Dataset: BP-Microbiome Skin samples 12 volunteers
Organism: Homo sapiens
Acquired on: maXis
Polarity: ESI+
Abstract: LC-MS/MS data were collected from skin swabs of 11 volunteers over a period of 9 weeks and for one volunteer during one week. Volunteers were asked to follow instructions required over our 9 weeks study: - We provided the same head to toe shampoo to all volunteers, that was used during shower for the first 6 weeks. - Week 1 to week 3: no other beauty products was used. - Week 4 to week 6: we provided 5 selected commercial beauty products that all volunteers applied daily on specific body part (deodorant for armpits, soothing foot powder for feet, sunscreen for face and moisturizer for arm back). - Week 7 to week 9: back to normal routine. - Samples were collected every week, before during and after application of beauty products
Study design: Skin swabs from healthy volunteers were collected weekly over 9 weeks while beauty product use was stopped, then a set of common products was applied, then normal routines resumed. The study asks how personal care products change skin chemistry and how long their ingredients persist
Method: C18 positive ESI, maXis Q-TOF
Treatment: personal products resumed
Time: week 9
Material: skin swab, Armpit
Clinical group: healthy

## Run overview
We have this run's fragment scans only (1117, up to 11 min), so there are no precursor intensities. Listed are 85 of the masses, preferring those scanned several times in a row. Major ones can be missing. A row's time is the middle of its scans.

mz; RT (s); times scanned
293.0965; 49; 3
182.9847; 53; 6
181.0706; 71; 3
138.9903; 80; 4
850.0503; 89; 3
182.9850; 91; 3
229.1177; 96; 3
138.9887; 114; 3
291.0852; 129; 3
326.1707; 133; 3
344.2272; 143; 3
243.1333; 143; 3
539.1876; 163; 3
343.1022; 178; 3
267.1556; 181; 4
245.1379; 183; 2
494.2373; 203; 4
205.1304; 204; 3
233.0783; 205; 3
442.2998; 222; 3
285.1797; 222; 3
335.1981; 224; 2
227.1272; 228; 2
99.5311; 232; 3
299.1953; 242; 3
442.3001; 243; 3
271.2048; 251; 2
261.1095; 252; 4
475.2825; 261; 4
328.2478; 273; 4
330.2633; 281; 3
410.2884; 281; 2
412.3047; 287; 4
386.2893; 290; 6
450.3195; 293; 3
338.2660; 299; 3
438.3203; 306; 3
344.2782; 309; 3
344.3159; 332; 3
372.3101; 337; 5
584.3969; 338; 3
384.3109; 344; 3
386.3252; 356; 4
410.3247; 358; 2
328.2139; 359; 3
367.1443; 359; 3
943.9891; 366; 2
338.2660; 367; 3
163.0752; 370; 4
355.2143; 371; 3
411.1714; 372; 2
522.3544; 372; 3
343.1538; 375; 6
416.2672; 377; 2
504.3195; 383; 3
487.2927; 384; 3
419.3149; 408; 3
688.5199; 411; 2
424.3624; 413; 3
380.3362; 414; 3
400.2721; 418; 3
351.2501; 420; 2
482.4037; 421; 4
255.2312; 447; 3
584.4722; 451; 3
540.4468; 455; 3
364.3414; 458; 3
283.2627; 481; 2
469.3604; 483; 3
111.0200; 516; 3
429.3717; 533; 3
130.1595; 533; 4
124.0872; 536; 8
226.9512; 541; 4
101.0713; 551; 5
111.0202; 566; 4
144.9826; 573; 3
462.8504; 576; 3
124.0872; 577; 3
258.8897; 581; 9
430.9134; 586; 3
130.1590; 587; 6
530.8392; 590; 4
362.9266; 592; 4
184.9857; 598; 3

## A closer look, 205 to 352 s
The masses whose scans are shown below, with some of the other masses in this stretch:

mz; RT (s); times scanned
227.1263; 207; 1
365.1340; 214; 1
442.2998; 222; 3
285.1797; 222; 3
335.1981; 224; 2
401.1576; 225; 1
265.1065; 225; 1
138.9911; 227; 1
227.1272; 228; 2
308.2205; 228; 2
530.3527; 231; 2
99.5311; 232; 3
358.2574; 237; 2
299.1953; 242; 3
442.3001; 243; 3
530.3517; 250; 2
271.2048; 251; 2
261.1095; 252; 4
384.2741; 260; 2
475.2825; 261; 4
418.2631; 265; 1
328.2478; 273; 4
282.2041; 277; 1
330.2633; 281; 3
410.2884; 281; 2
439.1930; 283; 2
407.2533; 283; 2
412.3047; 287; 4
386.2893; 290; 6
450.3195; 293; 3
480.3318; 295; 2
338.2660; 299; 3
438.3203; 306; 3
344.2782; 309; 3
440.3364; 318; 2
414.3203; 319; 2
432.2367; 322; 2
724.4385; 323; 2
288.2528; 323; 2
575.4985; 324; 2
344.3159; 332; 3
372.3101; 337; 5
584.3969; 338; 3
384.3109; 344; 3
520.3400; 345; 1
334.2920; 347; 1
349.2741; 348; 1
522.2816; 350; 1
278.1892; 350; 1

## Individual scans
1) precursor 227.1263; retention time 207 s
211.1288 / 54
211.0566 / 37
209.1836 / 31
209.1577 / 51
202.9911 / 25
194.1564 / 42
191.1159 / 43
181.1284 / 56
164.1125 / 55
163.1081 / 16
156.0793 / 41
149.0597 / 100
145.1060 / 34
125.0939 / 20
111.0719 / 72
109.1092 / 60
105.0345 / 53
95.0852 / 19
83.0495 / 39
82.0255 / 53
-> The ion is C12H19O4+. A better scan would help confirm this. Some main peaks are unassigned, so the spectrum may be mixed.

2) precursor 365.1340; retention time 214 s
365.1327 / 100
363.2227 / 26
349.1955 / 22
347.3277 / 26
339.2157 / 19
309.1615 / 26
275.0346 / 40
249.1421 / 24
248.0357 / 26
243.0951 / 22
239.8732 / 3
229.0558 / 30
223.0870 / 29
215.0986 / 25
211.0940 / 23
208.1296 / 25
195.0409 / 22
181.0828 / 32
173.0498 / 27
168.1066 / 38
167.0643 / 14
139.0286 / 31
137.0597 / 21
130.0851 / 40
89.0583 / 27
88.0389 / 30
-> Tentative composition C20H22NaO5+. This ion alone may not settle the call. Some main peaks are unassigned, so the spectrum may be mixed.

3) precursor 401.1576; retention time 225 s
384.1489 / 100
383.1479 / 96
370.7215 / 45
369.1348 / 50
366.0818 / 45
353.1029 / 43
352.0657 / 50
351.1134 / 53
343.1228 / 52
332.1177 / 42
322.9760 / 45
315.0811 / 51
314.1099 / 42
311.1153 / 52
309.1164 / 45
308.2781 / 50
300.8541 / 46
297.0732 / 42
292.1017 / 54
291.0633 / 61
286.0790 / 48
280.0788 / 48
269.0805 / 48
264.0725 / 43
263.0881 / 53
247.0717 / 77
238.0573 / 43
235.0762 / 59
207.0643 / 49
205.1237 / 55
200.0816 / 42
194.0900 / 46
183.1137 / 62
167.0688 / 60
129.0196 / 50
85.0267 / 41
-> Tentative composition C22H25O7+. A better scan would help confirm this. Some main peaks are unassigned, so the spectrum may be mixed.

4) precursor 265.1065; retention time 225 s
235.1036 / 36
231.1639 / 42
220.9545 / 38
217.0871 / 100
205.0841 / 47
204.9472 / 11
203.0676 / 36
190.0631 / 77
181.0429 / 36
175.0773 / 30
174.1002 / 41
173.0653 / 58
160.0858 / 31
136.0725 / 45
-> Tentative composition C14H17O5+. A better scan would help confirm this.

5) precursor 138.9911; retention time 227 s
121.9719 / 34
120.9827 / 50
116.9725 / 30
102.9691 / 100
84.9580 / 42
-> Likely inorganic or metal-containing ion. Confidence 0.80.

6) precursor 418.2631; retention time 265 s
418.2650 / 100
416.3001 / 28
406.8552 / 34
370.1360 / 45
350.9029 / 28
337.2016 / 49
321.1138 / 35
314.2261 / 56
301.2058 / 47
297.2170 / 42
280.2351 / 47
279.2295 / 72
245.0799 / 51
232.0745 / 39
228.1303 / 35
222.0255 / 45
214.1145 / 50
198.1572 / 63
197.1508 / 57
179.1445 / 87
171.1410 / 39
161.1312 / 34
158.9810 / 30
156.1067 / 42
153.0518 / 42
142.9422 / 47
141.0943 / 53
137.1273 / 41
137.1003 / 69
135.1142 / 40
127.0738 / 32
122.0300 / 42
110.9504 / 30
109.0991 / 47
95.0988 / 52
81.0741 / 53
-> The ion is C21H40NO5S+. A better scan would help confirm this. Some main peaks are unassigned, so the spectrum may be mixed.

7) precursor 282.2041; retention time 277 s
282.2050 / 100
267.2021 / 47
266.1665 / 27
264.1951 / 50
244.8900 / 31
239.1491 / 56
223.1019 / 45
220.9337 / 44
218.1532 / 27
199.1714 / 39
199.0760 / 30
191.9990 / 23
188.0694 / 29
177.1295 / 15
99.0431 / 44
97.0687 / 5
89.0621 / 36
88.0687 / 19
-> The ion is C14H29NNaO3+. This ion alone may not settle the call. Some main peaks are unassigned, so the spectrum may be mixed.

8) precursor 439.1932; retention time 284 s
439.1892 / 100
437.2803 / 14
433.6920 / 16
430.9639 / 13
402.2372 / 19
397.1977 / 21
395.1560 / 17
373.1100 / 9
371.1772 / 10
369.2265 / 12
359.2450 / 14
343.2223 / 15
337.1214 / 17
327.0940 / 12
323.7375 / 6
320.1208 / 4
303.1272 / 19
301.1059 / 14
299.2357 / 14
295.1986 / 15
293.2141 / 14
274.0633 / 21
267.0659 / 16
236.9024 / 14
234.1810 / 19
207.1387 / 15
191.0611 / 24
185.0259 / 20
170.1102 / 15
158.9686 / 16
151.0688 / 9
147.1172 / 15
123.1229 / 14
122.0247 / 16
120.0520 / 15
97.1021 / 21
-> Small ions: 147.1172 C11H15+, 97.1021 C7H13+. Formula: undetermined. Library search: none.

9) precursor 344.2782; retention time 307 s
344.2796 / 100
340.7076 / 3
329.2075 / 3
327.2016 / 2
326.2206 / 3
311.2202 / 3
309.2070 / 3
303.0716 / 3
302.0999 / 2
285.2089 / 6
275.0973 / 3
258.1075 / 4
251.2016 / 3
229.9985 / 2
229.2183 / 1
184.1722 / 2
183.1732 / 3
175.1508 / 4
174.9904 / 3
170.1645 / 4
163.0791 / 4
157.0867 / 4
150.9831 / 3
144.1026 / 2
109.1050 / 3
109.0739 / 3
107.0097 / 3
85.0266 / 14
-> Tentative composition C19H38NO4+.

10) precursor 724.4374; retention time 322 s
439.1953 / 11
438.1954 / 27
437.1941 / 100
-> Tentative formulas, best first: C33H68NNaO12P+, score 0.08. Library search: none.

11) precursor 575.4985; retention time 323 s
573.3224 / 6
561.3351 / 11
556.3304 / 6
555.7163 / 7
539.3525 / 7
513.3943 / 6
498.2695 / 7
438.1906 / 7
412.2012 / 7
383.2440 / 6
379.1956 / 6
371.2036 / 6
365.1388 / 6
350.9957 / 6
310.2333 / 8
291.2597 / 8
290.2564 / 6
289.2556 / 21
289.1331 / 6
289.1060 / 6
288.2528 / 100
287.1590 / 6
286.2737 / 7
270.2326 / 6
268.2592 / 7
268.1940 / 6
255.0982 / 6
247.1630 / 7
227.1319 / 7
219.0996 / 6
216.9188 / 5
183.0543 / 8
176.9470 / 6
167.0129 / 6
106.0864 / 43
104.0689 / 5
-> Tentatively Lauryl diethanolamide, CCCCCCCCCCCC(=O)N(CCO)CCO or a related isomer (C16H33NO3, [2M+H]+). This ion alone may not settle the call. Confidence 0.50.
Peak assignments: 106.0864 = C4H12NO2+ | 219.0996 = C13H15O3+ | 247.1630 = C11H23N2O4+ | 286.2737 = C17H36NO2+ | 288.2528 = C16H34NO3+

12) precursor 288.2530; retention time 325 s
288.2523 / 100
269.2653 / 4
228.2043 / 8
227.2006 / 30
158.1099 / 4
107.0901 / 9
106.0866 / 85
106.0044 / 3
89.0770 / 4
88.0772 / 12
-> Appears at about the same time as scan 11, and the two masses fit one molecule, C16H33NO3, as [2M+H]+ there and [M+H]+ here. [M+H]+ of C16H33NO3; probably Lauryl diethanolamide, CCCCCCCCCCCC(=O)N(CCO)CCO or a near isomer. Confidence 0.89. Likely class: Fatty Acyls. A better scan would help confirm this.
Ranked candidates for C16H33NO3 [M+H]+: Lauryl diethanolamide, CCCCCCCCCCCC(=O)N(CCO)CCO 0.39 | none of these 0.61
Peak assignments: 106.0866 = C4H12NO2+ | 227.2006 = C14H27O2+ (C2H7NO lost) | 288.2523 = C16H34NO3+ (precursor)

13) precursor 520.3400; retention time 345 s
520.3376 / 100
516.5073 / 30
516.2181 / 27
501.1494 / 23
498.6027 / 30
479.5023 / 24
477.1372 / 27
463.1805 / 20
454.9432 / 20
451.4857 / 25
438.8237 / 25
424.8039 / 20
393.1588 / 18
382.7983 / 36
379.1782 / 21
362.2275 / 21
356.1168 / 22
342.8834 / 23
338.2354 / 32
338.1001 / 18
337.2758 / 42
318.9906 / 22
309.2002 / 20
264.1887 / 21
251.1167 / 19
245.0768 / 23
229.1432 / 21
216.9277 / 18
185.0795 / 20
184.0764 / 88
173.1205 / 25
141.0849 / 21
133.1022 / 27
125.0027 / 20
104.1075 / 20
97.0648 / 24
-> Tentative composition C26H51NO7P+. Some main peaks are unassigned, so the spectrum may be mixed.

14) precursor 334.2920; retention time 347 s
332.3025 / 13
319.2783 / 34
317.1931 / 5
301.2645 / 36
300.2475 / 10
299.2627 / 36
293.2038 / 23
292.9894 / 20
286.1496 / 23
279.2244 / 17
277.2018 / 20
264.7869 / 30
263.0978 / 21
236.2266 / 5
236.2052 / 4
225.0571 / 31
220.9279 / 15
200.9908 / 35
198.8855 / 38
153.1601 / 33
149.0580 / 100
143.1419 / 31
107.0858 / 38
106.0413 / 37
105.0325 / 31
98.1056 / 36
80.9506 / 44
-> Tentative composition C18H40NO4+. A better scan would help confirm this. Some main peaks are unassigned, so the spectrum may be mixed.

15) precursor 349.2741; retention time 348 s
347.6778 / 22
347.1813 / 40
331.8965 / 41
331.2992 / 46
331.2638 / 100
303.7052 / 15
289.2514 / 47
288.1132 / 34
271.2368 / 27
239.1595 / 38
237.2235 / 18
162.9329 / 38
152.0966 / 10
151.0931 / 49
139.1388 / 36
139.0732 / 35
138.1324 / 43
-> Tentative composition C22H37O3+. Some main peaks are unassigned, so the spectrum may be mixed.

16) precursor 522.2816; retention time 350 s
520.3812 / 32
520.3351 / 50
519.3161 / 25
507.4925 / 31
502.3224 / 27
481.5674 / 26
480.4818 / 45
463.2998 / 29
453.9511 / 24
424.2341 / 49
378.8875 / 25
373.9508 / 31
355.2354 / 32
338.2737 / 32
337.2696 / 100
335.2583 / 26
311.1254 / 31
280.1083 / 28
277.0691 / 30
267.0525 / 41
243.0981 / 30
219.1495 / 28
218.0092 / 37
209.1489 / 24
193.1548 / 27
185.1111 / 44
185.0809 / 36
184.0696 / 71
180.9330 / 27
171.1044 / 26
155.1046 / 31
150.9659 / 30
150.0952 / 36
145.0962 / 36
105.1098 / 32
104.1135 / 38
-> Tentative composition C24H45NO9P+. A better scan would help confirm this. Some main peaks are unassigned, so the spectrum may be mixed.

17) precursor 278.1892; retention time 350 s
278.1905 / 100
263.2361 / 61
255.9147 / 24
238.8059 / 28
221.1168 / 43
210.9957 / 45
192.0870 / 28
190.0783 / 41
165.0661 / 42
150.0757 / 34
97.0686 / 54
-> Tentative composition C20H24N+. A better scan would help confirm this. Some main peaks are unassigned, so the spectrum may be mixed.

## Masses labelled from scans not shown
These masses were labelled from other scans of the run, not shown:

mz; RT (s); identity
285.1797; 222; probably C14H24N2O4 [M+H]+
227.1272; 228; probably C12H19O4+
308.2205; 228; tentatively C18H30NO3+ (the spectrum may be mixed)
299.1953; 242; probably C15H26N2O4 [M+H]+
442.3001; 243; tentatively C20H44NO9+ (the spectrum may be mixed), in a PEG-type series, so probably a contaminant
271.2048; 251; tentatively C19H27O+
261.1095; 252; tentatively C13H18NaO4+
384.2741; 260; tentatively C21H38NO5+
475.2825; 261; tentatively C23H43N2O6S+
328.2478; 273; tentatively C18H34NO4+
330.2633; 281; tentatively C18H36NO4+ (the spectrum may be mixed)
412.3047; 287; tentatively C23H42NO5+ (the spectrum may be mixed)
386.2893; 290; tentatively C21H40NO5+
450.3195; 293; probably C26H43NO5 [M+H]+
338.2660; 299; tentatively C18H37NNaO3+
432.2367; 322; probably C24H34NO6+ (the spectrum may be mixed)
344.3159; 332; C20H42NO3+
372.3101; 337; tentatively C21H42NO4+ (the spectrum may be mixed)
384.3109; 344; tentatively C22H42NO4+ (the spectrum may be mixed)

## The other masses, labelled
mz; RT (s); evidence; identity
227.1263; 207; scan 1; probably C12H19O4+ (the spectrum may be mixed)
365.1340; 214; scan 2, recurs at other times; tentatively C20H22NaO5+ (the spectrum may be mixed) (perhaps background, or a peak's tail)
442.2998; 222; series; probably an ethoxylated polymer, one of a series with steps of C2H4O
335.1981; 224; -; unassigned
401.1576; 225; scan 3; tentatively C22H25O7+ (the spectrum may be mixed)
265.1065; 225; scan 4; tentatively C14H17O5+
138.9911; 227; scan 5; probably an inorganic or metal-containing ion
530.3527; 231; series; probably an ethoxylated polymer, one of a series with steps of C2H4O
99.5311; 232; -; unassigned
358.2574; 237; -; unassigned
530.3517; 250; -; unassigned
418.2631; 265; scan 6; probably C21H40NO5S+ (the spectrum may be mixed)
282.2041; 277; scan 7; probably C14H29NNaO3+ (the spectrum may be mixed)
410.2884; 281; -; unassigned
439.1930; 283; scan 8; unassigned
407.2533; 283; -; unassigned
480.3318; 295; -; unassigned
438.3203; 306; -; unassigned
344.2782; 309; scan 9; tentatively C19H38NO4+
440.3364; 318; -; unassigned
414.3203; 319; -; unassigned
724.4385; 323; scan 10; unassigned
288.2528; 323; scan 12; likely Lauryl diethanolamide or an isomer, C16H33NO3 [M+H]+, usually a lab contaminant
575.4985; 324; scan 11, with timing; probably [2M+H]+ of the molecule that gives 288.2528 (likely Lauryl diethanolamide or an isomer), usually a lab contaminant
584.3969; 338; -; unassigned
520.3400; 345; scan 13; tentatively C26H51NO7P+ (the spectrum may be mixed)
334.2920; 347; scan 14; tentatively C18H40NO4+ (the spectrum may be mixed)
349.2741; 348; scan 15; tentatively C22H37O3+ (the spectrum may be mixed)
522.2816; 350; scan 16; tentatively C24H45NO9P+ (the spectrum may be mixed)
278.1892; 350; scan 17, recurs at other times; tentatively C20H24N+ (the spectrum may be mixed) (perhaps background, or a peak's tail)

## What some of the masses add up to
- At 323 s, 2 masses probably come from one molecule, likely Lauryl diethanolamide or an isomer (C16H33NO3), usually a lab contaminant: 288.2528 [M+H]+ and 575.4985 [2M+H]+.